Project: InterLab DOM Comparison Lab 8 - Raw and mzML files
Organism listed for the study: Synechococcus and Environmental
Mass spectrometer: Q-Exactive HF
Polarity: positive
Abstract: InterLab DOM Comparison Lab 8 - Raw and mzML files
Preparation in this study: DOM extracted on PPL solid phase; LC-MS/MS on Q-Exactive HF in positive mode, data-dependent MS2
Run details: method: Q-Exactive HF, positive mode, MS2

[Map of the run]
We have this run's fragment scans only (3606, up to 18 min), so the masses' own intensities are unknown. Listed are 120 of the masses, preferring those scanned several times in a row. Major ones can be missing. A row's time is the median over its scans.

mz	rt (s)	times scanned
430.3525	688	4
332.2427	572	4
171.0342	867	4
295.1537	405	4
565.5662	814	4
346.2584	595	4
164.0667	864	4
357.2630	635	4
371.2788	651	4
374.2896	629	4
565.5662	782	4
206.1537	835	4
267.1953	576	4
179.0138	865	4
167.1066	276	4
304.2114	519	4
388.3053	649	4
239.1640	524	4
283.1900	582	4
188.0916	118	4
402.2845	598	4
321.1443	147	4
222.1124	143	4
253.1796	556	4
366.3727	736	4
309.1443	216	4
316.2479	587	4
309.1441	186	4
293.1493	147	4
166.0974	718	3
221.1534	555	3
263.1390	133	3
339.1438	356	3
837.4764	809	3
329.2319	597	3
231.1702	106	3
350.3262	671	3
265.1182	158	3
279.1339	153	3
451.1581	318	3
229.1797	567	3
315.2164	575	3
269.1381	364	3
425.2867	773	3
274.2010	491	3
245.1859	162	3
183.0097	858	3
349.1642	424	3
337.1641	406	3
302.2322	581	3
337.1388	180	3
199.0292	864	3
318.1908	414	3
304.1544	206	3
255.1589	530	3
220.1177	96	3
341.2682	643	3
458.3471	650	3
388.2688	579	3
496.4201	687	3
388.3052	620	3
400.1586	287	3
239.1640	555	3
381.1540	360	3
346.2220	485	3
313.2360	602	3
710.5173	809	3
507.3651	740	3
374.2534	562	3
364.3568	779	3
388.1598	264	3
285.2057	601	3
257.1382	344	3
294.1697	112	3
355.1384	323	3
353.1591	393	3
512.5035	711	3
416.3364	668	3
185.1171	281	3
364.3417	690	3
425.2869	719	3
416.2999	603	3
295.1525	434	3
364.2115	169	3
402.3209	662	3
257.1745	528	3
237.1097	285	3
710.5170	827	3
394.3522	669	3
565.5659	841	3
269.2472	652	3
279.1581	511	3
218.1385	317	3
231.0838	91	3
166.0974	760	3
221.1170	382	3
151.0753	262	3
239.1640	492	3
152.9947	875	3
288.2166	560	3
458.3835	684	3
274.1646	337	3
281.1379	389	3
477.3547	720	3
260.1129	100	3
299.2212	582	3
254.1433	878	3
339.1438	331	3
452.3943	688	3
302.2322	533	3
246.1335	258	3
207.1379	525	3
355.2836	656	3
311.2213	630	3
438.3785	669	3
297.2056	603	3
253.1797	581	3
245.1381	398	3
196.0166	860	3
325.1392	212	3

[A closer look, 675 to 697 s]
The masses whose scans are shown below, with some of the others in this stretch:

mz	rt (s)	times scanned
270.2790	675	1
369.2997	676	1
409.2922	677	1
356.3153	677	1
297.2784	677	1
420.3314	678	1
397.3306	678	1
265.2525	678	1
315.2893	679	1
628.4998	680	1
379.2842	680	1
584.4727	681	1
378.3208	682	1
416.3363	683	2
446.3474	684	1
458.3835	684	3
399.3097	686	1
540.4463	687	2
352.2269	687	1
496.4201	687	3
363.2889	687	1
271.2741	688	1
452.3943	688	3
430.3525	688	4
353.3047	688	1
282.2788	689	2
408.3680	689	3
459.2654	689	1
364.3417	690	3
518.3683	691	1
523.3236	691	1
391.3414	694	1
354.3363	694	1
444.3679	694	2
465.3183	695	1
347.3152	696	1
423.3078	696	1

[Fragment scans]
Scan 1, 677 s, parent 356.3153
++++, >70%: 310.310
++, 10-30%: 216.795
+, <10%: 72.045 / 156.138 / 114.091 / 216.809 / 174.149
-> Ion C21H42NO3+, likely [M+H]+ of C21H41NO3; structure open.
Peaks: 72.045 C3H6NO+ | 310.310 C20H40NO+ (loss of CH2O2)

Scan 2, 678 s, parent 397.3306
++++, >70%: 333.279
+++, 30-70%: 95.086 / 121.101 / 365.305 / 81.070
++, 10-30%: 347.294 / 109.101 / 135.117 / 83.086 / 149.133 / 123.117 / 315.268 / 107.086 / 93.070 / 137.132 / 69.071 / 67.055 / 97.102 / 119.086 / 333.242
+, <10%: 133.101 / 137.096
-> Ion C24H45O4+, likely [M+H]+ of C24H44O4; structure open.
Peaks: 67.055 C5H7+ | 69.071 C5H9+ | 81.070 C6H9+ | 83.086 C6H11+ | 93.070 C7H9+ | 95.086 C7H11+ | 97.102 C7H13+ | 107.086 C8H11+ | 109.101 C8H13+ | 119.086 C9H11+ | 121.101 C9H13+ | 123.117 C9H15+ | 133.101 C10H13+ | 135.117 C10H15+ | 137.096 C9H13O+ | 137.132 C10H17+ | 149.133 C11H17+ | 315.268 C22H35O+ | 333.279 C22H37O2+ | 347.294 C23H39O2+ | 365.305 C23H41O3+ (loss of CH4O)

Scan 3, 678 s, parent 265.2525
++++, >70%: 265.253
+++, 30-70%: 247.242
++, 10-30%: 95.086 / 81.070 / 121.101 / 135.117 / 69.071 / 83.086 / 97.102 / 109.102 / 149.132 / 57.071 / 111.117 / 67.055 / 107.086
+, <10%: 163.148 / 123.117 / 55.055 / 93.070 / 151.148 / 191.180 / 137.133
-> Composition C18H33O+; not identified further. Class: Fatty Acyls.
Peaks: 55.055 C4H7+ | 57.071 C4H9+ | 67.055 C5H7+ (loss of C13H26O) | 69.071 C5H9+ (loss of C13H24O) | 81.070 C6H9+ (loss of C12H24O) | 83.086 C6H11+ (loss of C12H22O) | 93.070 C7H9+ (loss of C11H24O) | 95.086 C7H11+ (loss of C11H22O) | 97.102 C7H13+ (loss of C11H20O) | 107.086 C8H11+ (loss of C10H22O) | 109.102 C8H13+ (loss of C10H20O) | 111.117 C8H15+ (loss of C10H18O) | 121.101 C9H13+ (loss of C9H20O) | 123.117 C9H15+ (loss of C9H18O) | 135.117 C10H15+ (loss of C8H18O) | 137.133 C10H17+ (loss of C8H16O) | 149.132 C11H17+ (loss of C7H16O) | 151.148 C11H19+ (loss of C7H14O) | 163.148 C12H19+ (loss of C6H14O) | 191.180 C14H23+ (loss of C4H10O) | 247.242 C18H31+ (loss of H2O) | 265.253 precursor

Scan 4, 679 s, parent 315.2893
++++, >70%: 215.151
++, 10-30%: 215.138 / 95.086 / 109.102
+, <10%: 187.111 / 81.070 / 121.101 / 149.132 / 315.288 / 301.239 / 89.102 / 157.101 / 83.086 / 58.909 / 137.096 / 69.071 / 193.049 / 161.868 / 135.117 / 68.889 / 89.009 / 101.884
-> Composition C19H39O3+; not identified further. Another ion of the same compound would help confirm this.

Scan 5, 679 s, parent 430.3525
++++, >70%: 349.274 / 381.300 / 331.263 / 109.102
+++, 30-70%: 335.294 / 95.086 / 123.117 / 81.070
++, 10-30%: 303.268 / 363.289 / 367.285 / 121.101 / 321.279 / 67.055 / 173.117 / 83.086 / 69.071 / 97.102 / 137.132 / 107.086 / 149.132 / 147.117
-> Ion C24H48NO5+, likely [M+NH4]+ of C24H44O5; structure open.
Peaks: 67.055 C5H7+ | 69.071 C5H9+ | 81.070 C6H9+ | 83.086 C6H11+ | 95.086 C7H11+ | 97.102 C7H13+ | 107.086 C8H11+ | 109.102 C8H13+ | 121.101 C9H13+ | 123.117 C9H15+ | 137.132 C10H17+ | 147.117 C11H15+ | 149.132 C11H17+ | 173.117 C9H17O3+ | 303.268 C21H35O+ | 321.279 C21H37O2+ | 331.263 C22H35O2+ | 349.274 C22H37O3+ | 363.289 C23H39O3+ | 367.285 C22H39O4+ | 381.300 C23H41O4+

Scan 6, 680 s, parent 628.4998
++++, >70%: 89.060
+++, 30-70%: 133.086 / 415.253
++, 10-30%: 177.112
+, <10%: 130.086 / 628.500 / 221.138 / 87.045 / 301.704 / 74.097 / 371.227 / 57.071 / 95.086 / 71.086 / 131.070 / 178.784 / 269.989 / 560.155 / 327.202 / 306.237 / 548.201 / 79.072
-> Ion C32H70NO10+, likely [M+NH4]+ of C32H66O10; structure open. Class: Organooxygen compounds.
Ranked candidates for C32H66O10 [M+NH4]+: 0.50 CCCCCCCCCCCCCCOCCOCCOCCOCCOCCOCCOCCOCCOCCO | 0.50 none of these
Peaks: 87.045 C4H7O2+ | 89.060 C4H9O2+ | 133.086 C6H13O3+ | 177.112 C8H17O4+ | 221.138 C10H21O5+ | 628.500 precursor

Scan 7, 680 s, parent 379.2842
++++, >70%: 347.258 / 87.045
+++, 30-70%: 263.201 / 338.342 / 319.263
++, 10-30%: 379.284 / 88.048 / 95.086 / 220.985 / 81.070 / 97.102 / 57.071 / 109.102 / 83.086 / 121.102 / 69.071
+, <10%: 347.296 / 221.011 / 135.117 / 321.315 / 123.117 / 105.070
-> Composition C23H39O4+; not identified further.
Peaks: 57.071 C4H9+ | 69.071 C5H9+ | 81.070 C6H9+ | 83.086 C6H11+ | 87.045 C4H7O2+ | 95.086 C7H11+ | 97.102 C7H13+ | 105.070 C8H9+ | 109.102 C8H13+ | 121.102 C9H13+ | 123.117 C9H15+ | 135.117 C10H15+ | 263.201 C17H27O2+ (loss of C6H12O2) | 319.263 C21H35O2+ (loss of C2H4O2) | 347.258 C22H35O3+ (loss of CH4O) | 379.284 precursor

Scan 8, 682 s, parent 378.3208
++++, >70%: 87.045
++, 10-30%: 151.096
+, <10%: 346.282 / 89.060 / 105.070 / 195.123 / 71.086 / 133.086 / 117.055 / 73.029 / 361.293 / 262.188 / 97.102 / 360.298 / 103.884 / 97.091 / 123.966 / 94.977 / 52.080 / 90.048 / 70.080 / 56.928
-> [M+NH4]+ of C20H40O5; a weak lead is 2-[2-(2-dodecoxyethoxy)ethoxy]ethyl acetate, CCCCCCCCCCCCOCCOCCOCCOC(C)=O or something close to it.
Peaks: 71.086 C5H11+ | 73.029 C3H5O2+ | 87.045 C4H7O2+ | 97.102 C7H13+ | 105.070 C8H9+ | 117.055 C5H9O3+ | 151.096 C6H15O4+ | 195.123 C8H19O5+ (loss of C12H25N)

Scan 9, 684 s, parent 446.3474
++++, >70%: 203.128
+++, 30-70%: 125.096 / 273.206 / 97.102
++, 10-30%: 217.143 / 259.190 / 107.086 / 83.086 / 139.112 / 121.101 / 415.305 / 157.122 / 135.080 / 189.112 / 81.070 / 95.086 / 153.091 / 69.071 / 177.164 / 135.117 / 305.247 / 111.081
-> Ion C24H48NO6+, likely [M+NH4]+ of C24H44O6; structure open.
Peaks: 69.071 C5H9+ | 81.070 C6H9+ | 83.086 C6H11+ | 95.086 C7H11+ | 97.102 C7H13+ | 107.086 C8H11+ | 111.081 C7H11O+ | 121.101 C9H13+ | 125.096 C8H13O+ | 135.080 C9H11O+ | 135.117 C10H15+ | 139.112 C9H15O+ | 153.091 C9H13O2+ | 157.122 C9H17O2+ | 177.164 C13H21+ | 189.112 C9H17O4+ | 203.128 C10H19O4+ | 217.143 C11H21O4+ | 259.190 C14H27O4+ (loss of C10H21NO2) | 273.206 C15H29O4+ (loss of C9H19NO2) | 415.305 C23H43O6+ (loss of CH5N)

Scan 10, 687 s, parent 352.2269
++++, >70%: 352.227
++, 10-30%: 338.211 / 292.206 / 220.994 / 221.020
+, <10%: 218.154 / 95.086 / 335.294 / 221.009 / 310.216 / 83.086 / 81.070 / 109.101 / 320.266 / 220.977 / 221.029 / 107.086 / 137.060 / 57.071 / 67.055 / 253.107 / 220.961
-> Composition C23H30NO2+; not identified further.
Peaks: 57.071 C4H9+ | 67.055 C5H7+ | 81.070 C6H9+ | 83.086 C6H11+ | 95.086 C7H11+ | 107.086 C8H11+ | 109.101 C8H13+ | 137.060 C8H9O2+ | 218.154 C14H20NO+ (loss of C9H10O) | 292.206 C21H26N+ (loss of C2H4O2) | 310.216 C21H28NO+ (loss of C2H2O) | 338.211 C22H28NO2+ (loss of CH2) | 352.227 precursor

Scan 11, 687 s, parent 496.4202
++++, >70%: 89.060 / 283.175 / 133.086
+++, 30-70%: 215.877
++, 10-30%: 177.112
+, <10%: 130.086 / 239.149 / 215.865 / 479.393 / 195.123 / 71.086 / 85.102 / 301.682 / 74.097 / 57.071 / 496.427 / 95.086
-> Ion C26H58NO7+, likely [M+NH4]+ of C26H54O7; structure open.
Peaks: 239.149 C10H23O6+ | 283.175 C12H27O7+ | 496.427 precursor

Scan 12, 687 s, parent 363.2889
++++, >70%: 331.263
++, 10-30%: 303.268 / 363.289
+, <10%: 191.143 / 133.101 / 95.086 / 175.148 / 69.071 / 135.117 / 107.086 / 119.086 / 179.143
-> Ion C23H39O3+, likely [M+H]+ of C23H38O3; structure open.

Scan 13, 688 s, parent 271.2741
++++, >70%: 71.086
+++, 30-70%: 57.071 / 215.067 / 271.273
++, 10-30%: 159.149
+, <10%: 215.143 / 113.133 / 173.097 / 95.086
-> Ion C16H35N2O+, likely [M+H]+ of C16H34N2O; structure open.
Ranked candidates for C16H34N2O [M+H]+: 0.39 N,N-dioctylnitrous amide, CCCCCCCCN(CCCCCCCC)N=O | 0.11 N,N-bis(2-ethylhexyl)nitrous amide, CCCCC(CC)CN(CC(CC)CCCC)N=O | 0.50 none of these
Peaks: 57.071 C4H9+ | 71.086 C5H11+ | 159.149 C8H19N2O+ (loss of C8H16) | 271.273 precursor

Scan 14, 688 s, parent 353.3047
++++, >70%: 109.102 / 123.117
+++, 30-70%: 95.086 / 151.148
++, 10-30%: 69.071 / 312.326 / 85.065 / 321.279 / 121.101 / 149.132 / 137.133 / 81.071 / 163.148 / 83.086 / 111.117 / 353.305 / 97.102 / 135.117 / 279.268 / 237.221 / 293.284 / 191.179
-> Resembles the [M+H-H2O]+ spectrum of MG 16:1 (m/z 311.2581); the precursor differs by +C3H6. That gives C22H41O3+. The link is tentative.
Peaks: 69.071 C5H9+ | 81.071 C6H9+ | 83.086 C6H11+ | 85.065 C5H9O+ | 95.086 C7H11+ | 97.102 C7H13+ | 109.102 C8H13+ | 111.117 C8H15+ | 121.101 C9H13+ | 123.117 C9H15+ | 135.117 C10H15+ | 137.133 C10H17+ | 149.132 C11H17+ | 151.148 C11H19+ | 163.148 C12H19+ (loss of C10H22O3) | 191.179 C14H23+ (loss of C8H18O3) | 237.221 C16H29O+ (loss of C6H12O2) | 353.305 precursor

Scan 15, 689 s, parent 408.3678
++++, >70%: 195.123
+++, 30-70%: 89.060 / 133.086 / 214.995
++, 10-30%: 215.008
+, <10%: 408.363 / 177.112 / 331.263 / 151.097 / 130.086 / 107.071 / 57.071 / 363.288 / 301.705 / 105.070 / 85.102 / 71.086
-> Ion C22H50NO5+, likely [M+NH4]+ of C22H46O5; structure open. Class: Organooxygen compounds.
Ranked candidates for C22H46O5 [M+NH4]+: 0.30 2-[2-[2-(2-tetradecoxyethoxy)ethoxy]ethoxy]ethanol, CCCCCCCCCCCCCCOCCOCCOCCOCCO | 0.03 CCCCCCCCCCCCC(C)OCCOCCOCCOCCO (in silico) | 0.67 none of these
Peaks: 107.071 C4H11O3+ | 151.097 C6H15O4+ | 195.123 C8H19O5+

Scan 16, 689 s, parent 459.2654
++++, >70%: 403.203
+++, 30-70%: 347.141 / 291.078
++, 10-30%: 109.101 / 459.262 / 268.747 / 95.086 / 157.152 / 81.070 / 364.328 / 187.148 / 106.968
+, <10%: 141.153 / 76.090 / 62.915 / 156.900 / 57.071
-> Tentative composition C27H40O4P+.
Peaks: 57.071 C4H9+ | 81.070 C6H9+ | 95.086 C7H11+ | 109.101 C8H13+ | 187.148 C14H19+ | 291.078 C15H16O4P+ (loss of C12H24) | 347.141 C19H24O4P+ (loss of C8H16) | 403.203 C23H32O4P+ (loss of C4H8) | 459.262 precursor

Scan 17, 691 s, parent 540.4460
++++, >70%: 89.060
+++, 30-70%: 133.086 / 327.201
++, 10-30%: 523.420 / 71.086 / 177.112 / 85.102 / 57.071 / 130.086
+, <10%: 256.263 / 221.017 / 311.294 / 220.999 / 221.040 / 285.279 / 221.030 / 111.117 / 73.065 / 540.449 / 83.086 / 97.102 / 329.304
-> [M+NH4]+ of C28H58O8; a weak lead is CCCCCCCCCCCCCCOCCOCCOCCOCCOCCOCCOCCO or something close to it. Class: Organooxygen compounds.
Peaks: 57.071 C4H9+ | 71.086 C5H11+ | 73.065 C4H9O+ | 83.086 C6H11+ | 85.102 C6H13+ | 97.102 C7H13+ | 111.117 C8H15+ | 256.263 C16H34NO+ | 285.279 C18H37O2+ | 327.201 C14H31O8+ | 523.420 C28H59O8+ (loss of NH3) | 540.449 precursor

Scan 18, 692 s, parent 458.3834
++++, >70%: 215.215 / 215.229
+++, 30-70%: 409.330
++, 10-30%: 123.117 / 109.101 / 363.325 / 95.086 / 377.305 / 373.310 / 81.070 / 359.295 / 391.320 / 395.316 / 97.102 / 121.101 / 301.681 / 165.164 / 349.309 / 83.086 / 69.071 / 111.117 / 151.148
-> Tentative composition C26H52NO5+. A better scan would help confirm this.

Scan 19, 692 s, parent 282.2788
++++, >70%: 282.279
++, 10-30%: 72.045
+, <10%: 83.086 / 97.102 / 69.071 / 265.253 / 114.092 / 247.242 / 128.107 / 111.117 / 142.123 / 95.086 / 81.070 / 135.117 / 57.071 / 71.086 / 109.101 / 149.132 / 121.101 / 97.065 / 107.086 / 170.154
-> A weak lead: FA 16:1 amide of dimethylamine, C18H35NO, [M+H]+.
Peaks: 57.071 C4H9+ | 69.071 C5H9+ | 71.086 C5H11+ | 72.045 C3H6NO+ | 81.070 C6H9+ | 83.086 C6H11+ (loss of C12H25NO) | 95.086 C7H11+ (loss of C11H25NO) | 97.065 C6H9O+ (loss of C12H27N) | 97.102 C7H13+ (loss of C11H23NO) | 107.086 C8H11+ | 109.101 C8H13+ (loss of C10H23NO) | 111.117 C8H15+ (loss of C10H21NO) | 114.092 C6H12NO+ (loss of C12H24) | 121.101 C9H13+ | 128.107 C7H14NO+ (loss of C11H22) | 135.117 C10H15+ | 142.123 C8H16NO+ (loss of C10H20) | 149.132 C11H17+ | 170.154 C10H20NO+ (loss of C8H16) | 247.242 C18H31+ (loss of H2O + NH3) | 265.253 C18H33O+ (loss of NH3) | 282.279 precursor

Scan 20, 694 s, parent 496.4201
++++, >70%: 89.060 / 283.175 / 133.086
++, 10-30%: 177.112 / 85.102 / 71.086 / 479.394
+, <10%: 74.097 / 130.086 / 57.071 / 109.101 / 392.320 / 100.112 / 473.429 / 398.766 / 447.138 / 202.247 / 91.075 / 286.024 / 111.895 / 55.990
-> Ion C26H58NO7+, likely [M+NH4]+ of C26H54O7; structure open.
Peaks: 57.071 C4H9+ | 71.086 C5H11+ | 85.102 C6H13+ | 91.075 C4H11O2+ | 109.101 C8H13+ | 283.175 C12H27O7+

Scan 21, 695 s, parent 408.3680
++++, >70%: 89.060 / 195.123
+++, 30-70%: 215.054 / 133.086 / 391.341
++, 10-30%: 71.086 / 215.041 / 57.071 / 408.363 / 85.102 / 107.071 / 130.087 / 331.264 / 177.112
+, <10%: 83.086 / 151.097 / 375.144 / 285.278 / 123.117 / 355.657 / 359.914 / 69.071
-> Ion C22H50NO5+, likely [M+NH4]+ of C22H46O5; structure open. Class: Organooxygen compounds.
Ranked candidates for C22H46O5 [M+NH4]+: 0.38 2-[2-[2-(2-tetradecoxyethoxy)ethoxy]ethoxy]ethanol, CCCCCCCCCCCCCCOCCOCCOCCOCCO | 0.03 2-[2-[2-(2-tetradecan-6-yloxyethoxy)ethoxy]ethoxy]ethanol, CCCCCCCCC(CCCCC)OCCOCCOCCOCCO | 0.59 none of these
Peaks: 57.071 C4H9+ | 71.086 C5H11+ | 83.086 C6H11+ | 85.102 C6H13+ | 107.071 C4H11O3+ | 123.117 C9H15+ | 151.097 C6H15O4+ | 195.123 C8H19O5+ | 391.341 C22H47O5+ (loss of NH3)

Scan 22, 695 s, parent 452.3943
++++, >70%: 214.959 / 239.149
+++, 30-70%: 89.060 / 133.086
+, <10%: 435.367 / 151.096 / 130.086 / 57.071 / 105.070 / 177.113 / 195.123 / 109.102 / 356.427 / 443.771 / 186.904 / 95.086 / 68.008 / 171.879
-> Ion C24H54NO6+, likely [M+NH4]+ of C24H50O6; structure open. Class: Organooxygen compounds.
Peaks: 57.071 C4H9+ | 105.070 C8H9+ | 109.102 C8H13+ | 151.096 C6H15O4+ | 195.123 C8H19O5+ | 239.149 C10H23O6+

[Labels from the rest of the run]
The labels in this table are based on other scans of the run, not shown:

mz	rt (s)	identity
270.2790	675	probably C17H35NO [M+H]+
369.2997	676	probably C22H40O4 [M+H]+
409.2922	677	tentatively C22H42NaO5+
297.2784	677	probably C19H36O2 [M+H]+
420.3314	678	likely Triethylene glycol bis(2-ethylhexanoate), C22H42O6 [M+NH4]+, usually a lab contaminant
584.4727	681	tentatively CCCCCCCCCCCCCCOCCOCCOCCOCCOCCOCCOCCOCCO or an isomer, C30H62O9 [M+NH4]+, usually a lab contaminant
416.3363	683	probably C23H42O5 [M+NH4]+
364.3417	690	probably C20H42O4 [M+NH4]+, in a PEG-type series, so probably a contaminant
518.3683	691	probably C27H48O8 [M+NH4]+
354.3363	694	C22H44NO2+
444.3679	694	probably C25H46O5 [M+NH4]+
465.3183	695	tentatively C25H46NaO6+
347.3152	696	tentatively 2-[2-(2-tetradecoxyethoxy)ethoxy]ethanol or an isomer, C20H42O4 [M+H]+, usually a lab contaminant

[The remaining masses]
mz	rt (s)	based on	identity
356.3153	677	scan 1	probably C21H41NO3 [M+H]+
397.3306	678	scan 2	probably C24H44O4 [M+H]+
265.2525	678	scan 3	C18H33O+
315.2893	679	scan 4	probably C19H39O3+
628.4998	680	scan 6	probably C32H66O10 [M+NH4]+, in a PEG-type series, so probably a contaminant
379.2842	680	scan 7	C23H39O4+
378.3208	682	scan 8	tentatively 2-[2-(2-dodecoxyethoxy)ethoxy]ethyl acetate or an isomer, C20H40O5 [M+NH4]+, usually a lab contaminant
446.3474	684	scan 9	probably C24H44O6 [M+NH4]+
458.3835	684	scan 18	tentatively C26H52NO5+
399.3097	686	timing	probably [M+H]+ of the molecule that gives 416.3363 (C23H42O5)
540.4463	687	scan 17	tentatively CCCCCCCCCCCCCCOCCOCCOCCOCCOCCOCCOCCO or an isomer, C28H58O8 [M+NH4]+, usually a lab contaminant
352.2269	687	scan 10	C23H30NO2+
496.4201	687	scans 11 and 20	probably C26H54O7 [M+NH4]+, in a PEG-type series, so probably a contaminant
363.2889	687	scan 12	probably C23H38O3 [M+H]+
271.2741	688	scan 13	probably C16H34N2O [M+H]+
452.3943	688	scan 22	probably C24H50O6 [M+NH4]+, in a PEG-type series, so probably a contaminant
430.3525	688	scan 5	probably C24H44O5 [M+NH4]+
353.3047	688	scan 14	C22H41O3+
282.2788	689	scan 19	tentatively FA 16:1 amide of dimethylamine, C18H35NO [M+H]+
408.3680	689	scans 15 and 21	probably C22H46O5 [M+NH4]+, in a PEG-type series, so probably a contaminant
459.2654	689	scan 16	tentatively C27H40O4P+
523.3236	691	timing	probably [M+Na]+ of the molecule that gives 518.3683 (C27H48O8)
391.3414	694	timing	probably [M+H]+ of the molecule that gives 408.3680 (C22H46O5), in a PEG-type series, so probably a contaminant
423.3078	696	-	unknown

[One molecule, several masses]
- At 683 s, 2 masses probably come from one molecule, C23H42O5: 416.3363 [M+NH4]+ and 399.3097 [M+H]+.
- At 689 s, 2 masses probably come from one molecule, C22H46O5, in a PEG-type series, so probably a contaminant: 408.3680 [M+NH4]+ and 391.3414 [M+H]+.
- At 691 s, 2 masses probably come from one molecule, C27H48O8: 518.3683 [M+NH4]+ and 523.3236 [M+Na]+.